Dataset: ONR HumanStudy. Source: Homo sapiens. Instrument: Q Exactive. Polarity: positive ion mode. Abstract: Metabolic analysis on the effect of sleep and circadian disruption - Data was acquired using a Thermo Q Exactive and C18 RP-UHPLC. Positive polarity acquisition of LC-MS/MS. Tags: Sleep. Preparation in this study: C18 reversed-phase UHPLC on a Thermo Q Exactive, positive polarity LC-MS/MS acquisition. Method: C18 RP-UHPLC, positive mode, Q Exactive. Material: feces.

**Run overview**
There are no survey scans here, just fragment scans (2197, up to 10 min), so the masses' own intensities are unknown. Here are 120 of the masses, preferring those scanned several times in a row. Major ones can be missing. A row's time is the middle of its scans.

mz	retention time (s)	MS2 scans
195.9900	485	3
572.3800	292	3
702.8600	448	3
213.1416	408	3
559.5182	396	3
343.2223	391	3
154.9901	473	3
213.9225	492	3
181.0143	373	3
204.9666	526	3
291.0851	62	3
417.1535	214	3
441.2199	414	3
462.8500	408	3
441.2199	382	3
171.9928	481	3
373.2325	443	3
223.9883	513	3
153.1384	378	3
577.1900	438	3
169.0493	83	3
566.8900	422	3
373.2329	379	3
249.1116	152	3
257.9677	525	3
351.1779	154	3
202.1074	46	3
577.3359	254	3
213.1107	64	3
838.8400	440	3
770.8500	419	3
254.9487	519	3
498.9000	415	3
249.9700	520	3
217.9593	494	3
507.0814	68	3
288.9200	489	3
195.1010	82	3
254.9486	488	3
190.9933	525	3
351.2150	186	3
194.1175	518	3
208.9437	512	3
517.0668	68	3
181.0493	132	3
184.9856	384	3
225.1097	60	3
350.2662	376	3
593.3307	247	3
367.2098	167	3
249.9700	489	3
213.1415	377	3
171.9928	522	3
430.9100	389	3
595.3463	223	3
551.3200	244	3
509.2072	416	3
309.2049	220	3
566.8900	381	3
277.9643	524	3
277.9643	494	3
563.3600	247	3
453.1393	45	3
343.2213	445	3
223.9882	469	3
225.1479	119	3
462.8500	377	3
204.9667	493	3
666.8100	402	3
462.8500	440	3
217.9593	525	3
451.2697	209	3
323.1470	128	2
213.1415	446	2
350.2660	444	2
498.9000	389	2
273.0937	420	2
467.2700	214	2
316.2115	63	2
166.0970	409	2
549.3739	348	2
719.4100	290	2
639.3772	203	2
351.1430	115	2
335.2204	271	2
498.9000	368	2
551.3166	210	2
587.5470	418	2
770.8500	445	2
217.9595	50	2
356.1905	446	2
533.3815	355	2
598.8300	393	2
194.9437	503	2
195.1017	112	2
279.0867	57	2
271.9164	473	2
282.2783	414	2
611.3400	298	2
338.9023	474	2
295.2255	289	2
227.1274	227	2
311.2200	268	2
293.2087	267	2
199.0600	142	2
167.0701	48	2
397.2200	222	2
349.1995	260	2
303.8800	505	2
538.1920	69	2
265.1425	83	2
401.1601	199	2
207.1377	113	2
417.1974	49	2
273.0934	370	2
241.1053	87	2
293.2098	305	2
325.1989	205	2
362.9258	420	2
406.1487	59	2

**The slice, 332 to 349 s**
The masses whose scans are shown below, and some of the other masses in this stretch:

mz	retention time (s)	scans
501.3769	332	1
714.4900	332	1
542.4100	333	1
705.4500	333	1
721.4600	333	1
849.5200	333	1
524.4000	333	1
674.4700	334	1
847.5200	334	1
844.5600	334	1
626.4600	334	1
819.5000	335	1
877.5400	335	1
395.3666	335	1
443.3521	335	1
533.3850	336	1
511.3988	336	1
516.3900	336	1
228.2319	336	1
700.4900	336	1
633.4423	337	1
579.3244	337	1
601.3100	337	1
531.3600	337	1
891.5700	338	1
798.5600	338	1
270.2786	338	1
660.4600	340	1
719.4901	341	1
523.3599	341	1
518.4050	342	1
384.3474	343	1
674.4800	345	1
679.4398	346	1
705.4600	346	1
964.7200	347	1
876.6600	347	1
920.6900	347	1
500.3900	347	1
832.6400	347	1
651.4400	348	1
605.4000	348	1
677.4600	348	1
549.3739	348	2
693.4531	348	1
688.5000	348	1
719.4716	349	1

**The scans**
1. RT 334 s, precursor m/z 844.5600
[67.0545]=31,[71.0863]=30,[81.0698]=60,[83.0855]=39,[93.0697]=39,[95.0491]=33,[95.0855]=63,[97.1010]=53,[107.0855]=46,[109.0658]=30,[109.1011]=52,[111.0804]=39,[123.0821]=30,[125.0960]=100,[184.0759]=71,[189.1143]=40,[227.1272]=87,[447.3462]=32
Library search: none. No confident formula. Fragments with one fitting formula: 109.1011 C8H13+, 109.0658 C7H9O+, 107.0855 C8H11+, 97.1010 C7H13+, 95.0855 C7H11+, 93.0697 C7H9+, 83.0855 C6H11+, 81.0698 C6H9+, 71.0863 C5H11+, 67.0545 C5H7+.

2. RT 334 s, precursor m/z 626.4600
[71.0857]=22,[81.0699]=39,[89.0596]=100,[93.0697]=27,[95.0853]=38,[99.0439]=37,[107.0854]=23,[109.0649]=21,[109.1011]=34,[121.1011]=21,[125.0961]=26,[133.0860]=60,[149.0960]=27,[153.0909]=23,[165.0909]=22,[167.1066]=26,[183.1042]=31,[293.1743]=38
Ion formula probably C35H64NO8+. (p = 0.67).
Peaks:
- 293.1743: C17H25O4+
- 167.1066: C10H15O2+
- 165.0909: C10H13O2+
- 153.0909: C9H13O2+
- 149.0960: C10H13O+
- 121.1011: C9H13+
- 109.1011: C8H13+
- 109.0649: C7H9O+
- 107.0854: C8H11+
- 99.0439: C5H7O2+
- 95.0853: C7H11+
- 93.0697: C7H9+
- 81.0699: C6H9+
- 71.0857: C5H11+

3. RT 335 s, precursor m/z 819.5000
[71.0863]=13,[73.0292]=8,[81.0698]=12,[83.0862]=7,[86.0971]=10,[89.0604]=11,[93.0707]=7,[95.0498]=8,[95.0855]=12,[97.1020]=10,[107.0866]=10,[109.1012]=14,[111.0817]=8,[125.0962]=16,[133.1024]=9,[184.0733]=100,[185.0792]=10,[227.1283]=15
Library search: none. No confident formula. Fragments with one fitting formula: 133.1024 C10H13+, 109.1012 C8H13+, 107.0866 C8H11+, 97.1020 C7H13+, 95.0855 C7H11+, 95.0498 C6H7O+, 93.0707 C7H9+, 89.0604 C4H9O2+, 86.0971 C5H12N+, 83.0862 C6H11+, 81.0698 C6H9+, 73.0292 C3H5O2+, 71.0863 C5H11+.

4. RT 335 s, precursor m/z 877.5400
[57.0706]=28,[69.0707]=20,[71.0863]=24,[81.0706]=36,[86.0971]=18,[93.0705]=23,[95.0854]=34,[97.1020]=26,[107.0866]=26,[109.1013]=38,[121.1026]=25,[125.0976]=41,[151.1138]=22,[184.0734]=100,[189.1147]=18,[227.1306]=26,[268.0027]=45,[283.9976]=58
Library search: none. No confident formula. Fragments with one fitting formula: 109.1013 C8H13+, 107.0866 C8H11+, 97.1020 C7H13+, 95.0854 C7H11+, 93.0705 C7H9+, 86.0971 C5H12N+, 81.0706 C6H9+, 71.0863 C5H11+, 69.0707 C5H9+, 57.0706 C4H9+.

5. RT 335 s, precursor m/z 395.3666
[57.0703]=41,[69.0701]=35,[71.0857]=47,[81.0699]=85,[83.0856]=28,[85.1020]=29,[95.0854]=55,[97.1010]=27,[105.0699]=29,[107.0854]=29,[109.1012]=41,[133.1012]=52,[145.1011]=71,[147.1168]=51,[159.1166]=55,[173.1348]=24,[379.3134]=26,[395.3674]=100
Likely formula C29H50O2 ([M+H-2H2O]+, ion C29H47+). (p = 0.86). Likely class: Steroids and steroid derivatives.
Peaks:
- 395.3674: C29H47+ precursor
- 159.1166: C12H15+
- 147.1168: C11H15+
- 145.1011: C11H13+
- 133.1012: C10H13+
- 109.1012: C8H13+
- 107.0854: C8H11+
- 105.0699: C8H9+
- 97.1010: C7H13+
- 95.0854: C7H11+
- 85.1020: C6H13+
- 83.0856: C6H11+
- 81.0699: C6H9+
- 71.0857: C5H11+
- 69.0701: C5H9+
- 57.0703: C4H9+

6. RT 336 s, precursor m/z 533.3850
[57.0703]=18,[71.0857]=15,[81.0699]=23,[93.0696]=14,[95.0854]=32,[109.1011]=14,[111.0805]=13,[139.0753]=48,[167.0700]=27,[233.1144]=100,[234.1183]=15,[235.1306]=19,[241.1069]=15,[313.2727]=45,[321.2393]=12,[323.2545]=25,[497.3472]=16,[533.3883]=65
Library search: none. No confident formula. Fragments with one fitting formula: 109.1011 C8H13+, 95.0854 C7H11+, 93.0696 C7H9+, 81.0699 C6H9+, 71.0857 C5H11+, 57.0703 C4H9+.

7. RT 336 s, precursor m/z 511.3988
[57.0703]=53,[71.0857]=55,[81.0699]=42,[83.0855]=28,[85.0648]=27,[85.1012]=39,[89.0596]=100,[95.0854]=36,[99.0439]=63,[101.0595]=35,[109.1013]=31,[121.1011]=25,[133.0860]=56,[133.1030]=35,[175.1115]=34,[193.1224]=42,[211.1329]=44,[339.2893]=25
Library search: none. Tentative formulas, best first: C30H55O6+ 0.73. The first would be C30H54O6 as [M+H]+. If C30H55O6+: assigned ions: 339.2893 C21H39O3+, 211.1329 C12H19O3+, 193.1224 C12H17O2+, 175.1115 C12H15O+, 121.1011 C9H13+, 109.1013 C8H13+, 101.0595 C5H9O2+, 99.0439 C5H7O2+, 95.0854 C7H11+, 85.1012 C6H13+, 85.0648 C5H9O+, 83.0855 C6H11+, 81.0699 C6H9+, 71.0857 C5H11+, 57.0703 C4H9+.

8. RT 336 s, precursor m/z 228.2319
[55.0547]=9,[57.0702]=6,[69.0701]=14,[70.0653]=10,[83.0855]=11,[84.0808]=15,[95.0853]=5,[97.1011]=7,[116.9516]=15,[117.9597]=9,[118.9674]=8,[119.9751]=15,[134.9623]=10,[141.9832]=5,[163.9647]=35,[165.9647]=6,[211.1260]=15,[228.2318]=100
Likely formula C14H29NO ([M+H]+, ion C14H30NO+).

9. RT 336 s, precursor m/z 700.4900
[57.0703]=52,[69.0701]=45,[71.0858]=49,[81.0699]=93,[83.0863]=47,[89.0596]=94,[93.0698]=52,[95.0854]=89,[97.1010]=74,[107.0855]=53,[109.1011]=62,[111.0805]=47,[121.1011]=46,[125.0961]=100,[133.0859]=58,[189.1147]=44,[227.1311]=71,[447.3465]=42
Ion formula probably C38H71NO8P+. (p = 0.51).
Peaks:
- 447.3465: C28H47O4+
- 121.1011: C9H13+
- 111.0805: C7H11O+
- 109.1011: C8H13+
- 107.0855: C8H11+
- 97.1010: C7H13+
- 95.0854: C7H11+
- 93.0698: C7H9+
- 83.0863: C6H11+
- 81.0699: C6H9+
- 71.0858: C5H11+
- 69.0701: C5H9+
- 57.0703: C4H9+

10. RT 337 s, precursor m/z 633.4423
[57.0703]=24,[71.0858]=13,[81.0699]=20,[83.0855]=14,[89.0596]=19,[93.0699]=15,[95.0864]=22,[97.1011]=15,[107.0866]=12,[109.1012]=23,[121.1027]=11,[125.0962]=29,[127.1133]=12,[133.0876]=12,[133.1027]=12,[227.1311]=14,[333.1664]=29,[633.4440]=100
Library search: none. No confident formula. Fragments with one fitting formula: 109.1012 C8H13+, 107.0866 C8H11+, 97.1011 C7H13+, 95.0864 C7H11+, 93.0699 C7H9+, 89.0596 C4H9O2+, 83.0855 C6H11+, 81.0699 C6H9+, 71.0858 C5H11+, 57.0703 C4H9+. Possible markers: 89.0596 (polyethylene glycol unit).

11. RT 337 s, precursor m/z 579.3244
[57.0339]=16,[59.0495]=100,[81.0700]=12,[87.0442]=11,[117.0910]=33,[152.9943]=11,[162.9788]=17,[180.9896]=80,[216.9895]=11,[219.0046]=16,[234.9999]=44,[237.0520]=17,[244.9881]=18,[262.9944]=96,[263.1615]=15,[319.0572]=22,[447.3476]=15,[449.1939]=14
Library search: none. No confident formula. Fragments with one fitting formula: 87.0442 C4H7O2+, 81.0700 C6H9+, 59.0495 C3H7O+, 57.0339 C3H5O+.

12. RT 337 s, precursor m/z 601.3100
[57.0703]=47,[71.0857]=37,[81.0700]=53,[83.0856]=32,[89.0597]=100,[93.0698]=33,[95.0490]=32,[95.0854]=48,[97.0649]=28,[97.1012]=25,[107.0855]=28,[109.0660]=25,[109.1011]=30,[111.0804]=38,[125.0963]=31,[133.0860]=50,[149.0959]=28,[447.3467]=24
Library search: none. No confident formula. Fragments with one fitting formula: 109.1011 C8H13+, 109.0660 C7H9O+, 107.0855 C8H11+, 97.1012 C7H13+, 95.0854 C7H11+, 93.0698 C7H9+, 89.0597 C4H9O2+, 83.0856 C6H11+, 81.0700 C6H9+, 71.0857 C5H11+, 57.0703 C4H9+. Possible markers: 89.0597 (polyethylene glycol unit).

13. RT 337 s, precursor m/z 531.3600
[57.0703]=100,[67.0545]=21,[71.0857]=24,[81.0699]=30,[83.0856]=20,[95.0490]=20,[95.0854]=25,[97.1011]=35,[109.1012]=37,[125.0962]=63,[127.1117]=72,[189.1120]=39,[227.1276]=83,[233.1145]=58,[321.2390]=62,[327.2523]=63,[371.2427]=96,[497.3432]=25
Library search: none. No confident formula. Fragments with one fitting formula: 109.1012 C8H13+, 97.1011 C7H13+, 95.0854 C7H11+, 83.0856 C6H11+, 81.0699 C6H9+, 71.0857 C5H11+, 67.0545 C5H7+, 57.0703 C4H9+.

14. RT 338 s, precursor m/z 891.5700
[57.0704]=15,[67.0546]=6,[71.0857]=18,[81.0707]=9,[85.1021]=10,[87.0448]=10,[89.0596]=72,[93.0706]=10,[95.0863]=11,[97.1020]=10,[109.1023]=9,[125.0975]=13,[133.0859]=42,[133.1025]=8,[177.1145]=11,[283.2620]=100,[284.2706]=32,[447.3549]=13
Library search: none. No confident formula. Fragments with one fitting formula: 109.1023 C8H13+, 97.1020 C7H13+, 95.0863 C7H11+, 93.0706 C7H9+, 89.0596 C4H9O2+, 87.0448 C4H7O2+, 85.1021 C6H13+, 81.0707 C6H9+, 71.0857 C5H11+, 67.0546 C5H7+, 57.0704 C4H9+. Possible markers: 89.0596 (polyethylene glycol unit).

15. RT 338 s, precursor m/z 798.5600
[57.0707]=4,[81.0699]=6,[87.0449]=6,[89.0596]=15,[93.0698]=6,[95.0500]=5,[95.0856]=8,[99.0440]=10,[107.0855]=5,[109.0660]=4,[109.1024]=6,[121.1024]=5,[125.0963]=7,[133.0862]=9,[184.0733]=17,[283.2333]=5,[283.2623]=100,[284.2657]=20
Tentatively the lipid PC 36:4;O (C44H80NO9P, [M+H]+). A better scan would help confirm this. (p = 0.68).
Peaks:
- 283.2623: C18H35O2+
- 184.0733: C5H15NO4P+
- 121.1024: C9H13+
- 109.1024: C8H13+
- 109.0660: C7H9O+
- 107.0855: C8H11+
- 99.0440: C5H7O2+
- 95.0856: C7H11+
- 95.0500: C6H7O+
- 93.0698: C7H9+
- 87.0449: C4H7O2+
- 81.0699: C6H9+
- 57.0707: C4H9+

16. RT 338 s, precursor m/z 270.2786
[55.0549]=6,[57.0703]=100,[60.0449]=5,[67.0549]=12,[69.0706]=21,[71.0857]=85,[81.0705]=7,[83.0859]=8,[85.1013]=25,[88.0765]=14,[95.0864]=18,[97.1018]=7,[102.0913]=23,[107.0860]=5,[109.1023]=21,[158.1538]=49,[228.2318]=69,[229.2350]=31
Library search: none. Tentative formulas, best first: C17H36NO+ 0.76. The first would be C17H35NO as [M+H]+. If C17H36NO+: assigned product ions: 228.2318 C14H30NO+, 158.1538 C9H20NO+, 109.1023 C8H13+, 107.0860 C8H11+, 102.0913 C5H12NO+, 97.1018 C7H13+, 95.0864 C7H11+, 88.0765 C4H10NO+, 85.1013 C6H13+, 83.0859 C6H11+, 81.0705 C6H9+, 71.0857 C5H11+, 69.0706 C5H9+, 67.0549 C5H7+, 60.0449 C2H6NO+, 57.0703 C4H9+, 55.0549 C4H7+. Neutral losses: C3H6 to 228.2318.

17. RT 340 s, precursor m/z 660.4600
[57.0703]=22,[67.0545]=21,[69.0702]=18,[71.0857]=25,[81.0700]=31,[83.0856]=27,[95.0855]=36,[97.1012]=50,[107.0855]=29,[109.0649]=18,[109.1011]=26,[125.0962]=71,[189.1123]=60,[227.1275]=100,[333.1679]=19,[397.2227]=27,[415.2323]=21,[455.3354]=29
Ion formula probably C35H67NO8P+. The call may need more than this one scan. (p = 0.61).
Peaks:
- 227.1275: C12H19O4+
- 189.1123: C9H17O4+
- 109.1011: C8H13+
- 109.0649: C7H9O+
- 107.0855: C8H11+
- 97.1012: C7H13+
- 95.0855: C7H11+
- 83.0856: C6H11+
- 81.0700: C6H9+
- 71.0857: C5H11+
- 69.0702: C5H9+
- 67.0545: C5H7+
- 57.0703: C4H9+

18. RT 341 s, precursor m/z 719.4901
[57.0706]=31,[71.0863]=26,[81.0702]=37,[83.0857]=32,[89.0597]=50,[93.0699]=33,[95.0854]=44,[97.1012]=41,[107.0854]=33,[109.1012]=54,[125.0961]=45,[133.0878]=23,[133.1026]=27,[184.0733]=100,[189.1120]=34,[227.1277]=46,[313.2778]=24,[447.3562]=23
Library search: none. No confident formula. Fragments with one fitting formula: 109.1012 C8H13+, 107.0854 C8H11+, 97.1012 C7H13+, 95.0854 C7H11+, 93.0699 C7H9+, 89.0597 C4H9O2+, 83.0857 C6H11+, 81.0702 C6H9+, 71.0863 C5H11+, 57.0706 C4H9+. Possible markers: 89.0597 (polyethylene glycol unit).

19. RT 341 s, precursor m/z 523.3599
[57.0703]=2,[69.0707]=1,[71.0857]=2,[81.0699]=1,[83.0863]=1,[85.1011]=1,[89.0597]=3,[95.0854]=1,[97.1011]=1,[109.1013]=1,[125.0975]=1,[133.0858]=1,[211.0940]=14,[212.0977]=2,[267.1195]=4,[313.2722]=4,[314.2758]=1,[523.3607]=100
Ion formula probably C28H52NaO7+.
Peaks:
- 523.3607: C28H52NaO7+ precursor
- 313.2722: C19H37O3+
- 267.1195: C12H20NaO5+
- 211.0940: C9H16NaO4+
- 109.1013: C8H13+
- 97.1011: C7H13+
- 95.0854: C7H11+
- 85.1011: C6H13+
- 83.0863: C6H11+
- 81.0699: C6H9+
- 71.0857: C5H11+
- 57.0703: C4H9+

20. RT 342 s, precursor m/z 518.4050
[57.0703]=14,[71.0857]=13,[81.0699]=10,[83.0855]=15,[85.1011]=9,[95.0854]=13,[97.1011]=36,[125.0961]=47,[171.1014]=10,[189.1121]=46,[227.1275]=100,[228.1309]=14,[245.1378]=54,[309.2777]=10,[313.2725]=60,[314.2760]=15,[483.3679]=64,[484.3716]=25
Ion formula probably C28H56NO7+.
Peaks:
- 483.3679: C28H51O6+
- 313.2725: C19H37O3+
- 309.2777: C20H37O2+
- 245.1378: C12H21O5+
- 227.1275: C12H19O4+
- 189.1121: C9H17O4+
- 171.1014: C9H15O3+
- 97.1011: C7H13+
- 95.0854: C7H11+
- 85.1011: C6H13+
- 83.0855: C6H11+
- 81.0699: C6H9+
- 71.0857: C5H11+
- 57.0703: C4H9+

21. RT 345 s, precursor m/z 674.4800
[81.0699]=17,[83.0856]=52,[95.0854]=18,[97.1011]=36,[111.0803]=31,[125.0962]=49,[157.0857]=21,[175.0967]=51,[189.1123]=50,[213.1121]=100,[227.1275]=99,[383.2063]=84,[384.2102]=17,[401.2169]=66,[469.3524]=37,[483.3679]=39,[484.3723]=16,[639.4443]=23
Ion formula probably C36H68NO10+.
Peaks:
- 639.4443: C36H63O9+
- 483.3679: C28H51O6+
- 469.3524: C27H49O6+
- 401.2169: C20H33O8+
- 227.1275: C12H19O4+
- 213.1121: C11H17O4+
- 189.1123: C9H17O4+
- 175.0967: C8H15O4+
- 157.0857: C8H13O3+
- 111.0803: C7H11O+
- 97.1011: C7H13+
- 95.0854: C7H11+
- 83.0856: C6H11+
- 81.0699: C6H9+

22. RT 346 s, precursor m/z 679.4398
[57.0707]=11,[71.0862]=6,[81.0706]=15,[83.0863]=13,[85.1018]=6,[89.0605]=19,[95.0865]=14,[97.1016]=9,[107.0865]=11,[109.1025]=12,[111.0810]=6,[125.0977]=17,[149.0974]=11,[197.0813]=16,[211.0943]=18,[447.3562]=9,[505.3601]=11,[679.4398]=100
Ion formula probably C36H64NaO10+. (p = 0.61).
Peaks:
- 679.4398: C36H64NaO10+ precursor
- 211.0943: C9H16NaO4+
- 197.0813: C10H13O4+
- 111.0810: C7H11O+
- 107.0865: C8H11+
- 97.1016: C7H13+
- 95.0865: C7H11+
- 85.1018: C6H13+
- 83.0863: C6H11+
- 81.0706: C6H9+
- 71.0862: C5H11+
- 57.0707: C4H9+

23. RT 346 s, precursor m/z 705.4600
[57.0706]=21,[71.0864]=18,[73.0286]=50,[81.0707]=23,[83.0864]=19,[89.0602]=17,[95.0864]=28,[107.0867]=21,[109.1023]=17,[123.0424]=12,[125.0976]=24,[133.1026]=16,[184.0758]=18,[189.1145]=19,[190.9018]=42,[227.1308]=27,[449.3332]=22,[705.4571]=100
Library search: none. No confident formula. Fragments with one fitting formula: 109.1023 C8H13+, 107.0867 C8H11+, 95.0864 C7H11+, 89.0602 C4H9O2+, 83.0864 C6H11+, 81.0707 C6H9+, 73.0286 C3H5O2+, 71.0864 C5H11+, 57.0706 C4H9+. Possible markers: 89.0602 (polyethylene glycol unit).

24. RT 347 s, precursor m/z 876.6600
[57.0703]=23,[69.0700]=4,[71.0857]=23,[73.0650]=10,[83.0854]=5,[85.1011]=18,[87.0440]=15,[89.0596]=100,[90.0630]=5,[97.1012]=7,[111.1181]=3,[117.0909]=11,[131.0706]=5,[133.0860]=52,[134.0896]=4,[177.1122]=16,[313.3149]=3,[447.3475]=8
[M+NH4]+ of C44H90O15; a weak lead is CCCCCCCCCCCCCCCCOCCOCCOCCOCCOCCOCCOCCOCCOCCOCCOCCOCCOCCOCCO or something close to it. (p = 0.52). Likely class: Organooxygen compounds.
Peaks:
- 447.3475: C28H47O4+
- 177.1122: C8H17O4+
- 133.0860: C6H13O3+
- 131.0706: C6H11O3+
- 117.0909: C6H13O2+
- 97.1012: C7H13+
- 89.0596: C4H9O2+
- 87.0440: C4H7O2+
- 85.1011: C6H13+
- 83.0854: C6H11+
- 73.0650: C4H9O+
- 71.0857: C5H11+
- 57.0703: C4H9+
Candidates for C44H90O15 [M+NH4]+, with the chance of each:
- CCCCCCCCCCCCCCCCOCCOCCOCCOCCOCCOCCOCCOCCOCCOCCOCCOCCOCCOCCO 0.43
- none of these 0.57

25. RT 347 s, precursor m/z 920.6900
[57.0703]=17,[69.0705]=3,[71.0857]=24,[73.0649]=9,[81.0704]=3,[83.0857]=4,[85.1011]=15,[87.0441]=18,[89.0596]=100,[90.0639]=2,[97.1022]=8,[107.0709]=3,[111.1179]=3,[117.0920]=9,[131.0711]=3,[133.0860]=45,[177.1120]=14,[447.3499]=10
Likely CCCCCCCCCCCCCCCCOCCOCCOCCOCCOCCOCCOCCOCCOCCOCCOCCOCCOCCOCCOCCO or a close isomer (C46H94O16, [M+NH4]+). (p = 0.72).
Peaks:
- 177.1120: C8H17O4+
- 133.0860: C6H13O3+
- 117.0920: C6H13O2+
- 97.1022: C7H13+
- 89.0596: C4H9O2+
- 87.0441: C4H7O2+
- 85.1011: C6H13+
- 73.0649: C4H9O+
- 71.0857: C5H11+
- 57.0703: C4H9+

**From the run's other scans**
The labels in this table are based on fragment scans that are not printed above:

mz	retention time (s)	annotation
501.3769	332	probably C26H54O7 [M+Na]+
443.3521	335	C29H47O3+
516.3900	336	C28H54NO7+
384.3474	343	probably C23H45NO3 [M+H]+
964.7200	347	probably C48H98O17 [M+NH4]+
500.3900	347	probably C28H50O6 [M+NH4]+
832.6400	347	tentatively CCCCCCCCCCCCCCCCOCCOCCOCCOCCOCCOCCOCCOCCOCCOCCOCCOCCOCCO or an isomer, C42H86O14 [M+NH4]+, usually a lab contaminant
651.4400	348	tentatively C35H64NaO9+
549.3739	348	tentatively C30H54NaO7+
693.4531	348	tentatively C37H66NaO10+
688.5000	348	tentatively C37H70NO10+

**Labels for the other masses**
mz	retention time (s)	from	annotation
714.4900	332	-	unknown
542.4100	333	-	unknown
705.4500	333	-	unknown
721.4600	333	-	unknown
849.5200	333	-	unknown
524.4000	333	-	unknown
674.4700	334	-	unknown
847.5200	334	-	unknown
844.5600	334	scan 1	unknown
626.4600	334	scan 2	tentatively C35H64NO8+
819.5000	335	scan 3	unknown
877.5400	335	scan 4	unknown
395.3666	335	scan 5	probably C29H50O2 [M+H-2H2O]+
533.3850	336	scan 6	unknown
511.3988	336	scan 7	unknown
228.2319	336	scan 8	probably C14H29NO [M+H]+
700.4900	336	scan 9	tentatively C38H71NO8P+
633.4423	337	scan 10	unknown
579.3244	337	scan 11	unknown
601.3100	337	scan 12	unknown
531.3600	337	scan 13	unknown
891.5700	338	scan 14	unknown
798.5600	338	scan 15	tentatively PC 36:4;O, C44H80NO9P [M+H]+
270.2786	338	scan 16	unknown
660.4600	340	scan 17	tentatively C35H67NO8P+
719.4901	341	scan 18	unknown
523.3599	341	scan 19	tentatively C28H52NaO7+
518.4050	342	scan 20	tentatively C28H56NO7+
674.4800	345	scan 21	tentatively C36H68NO10+
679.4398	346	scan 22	tentatively C36H64NaO10+
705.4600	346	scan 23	unknown
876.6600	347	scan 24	tentatively CCCCCCCCCCCCCCCCOCCOCCOCCOCCOCCOCCOCCOCCOCCOCCOCCOCCOCCOCCO or an isomer, C44H90O15 [M+NH4]+, usually a lab contaminant
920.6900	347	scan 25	likely CCCCCCCCCCCCCCCCOCCOCCOCCOCCOCCOCCOCCOCCOCCOCCOCCOCCOCCOCCOCCO or an isomer, C46H94O16 [M+NH4]+, usually a lab contaminant
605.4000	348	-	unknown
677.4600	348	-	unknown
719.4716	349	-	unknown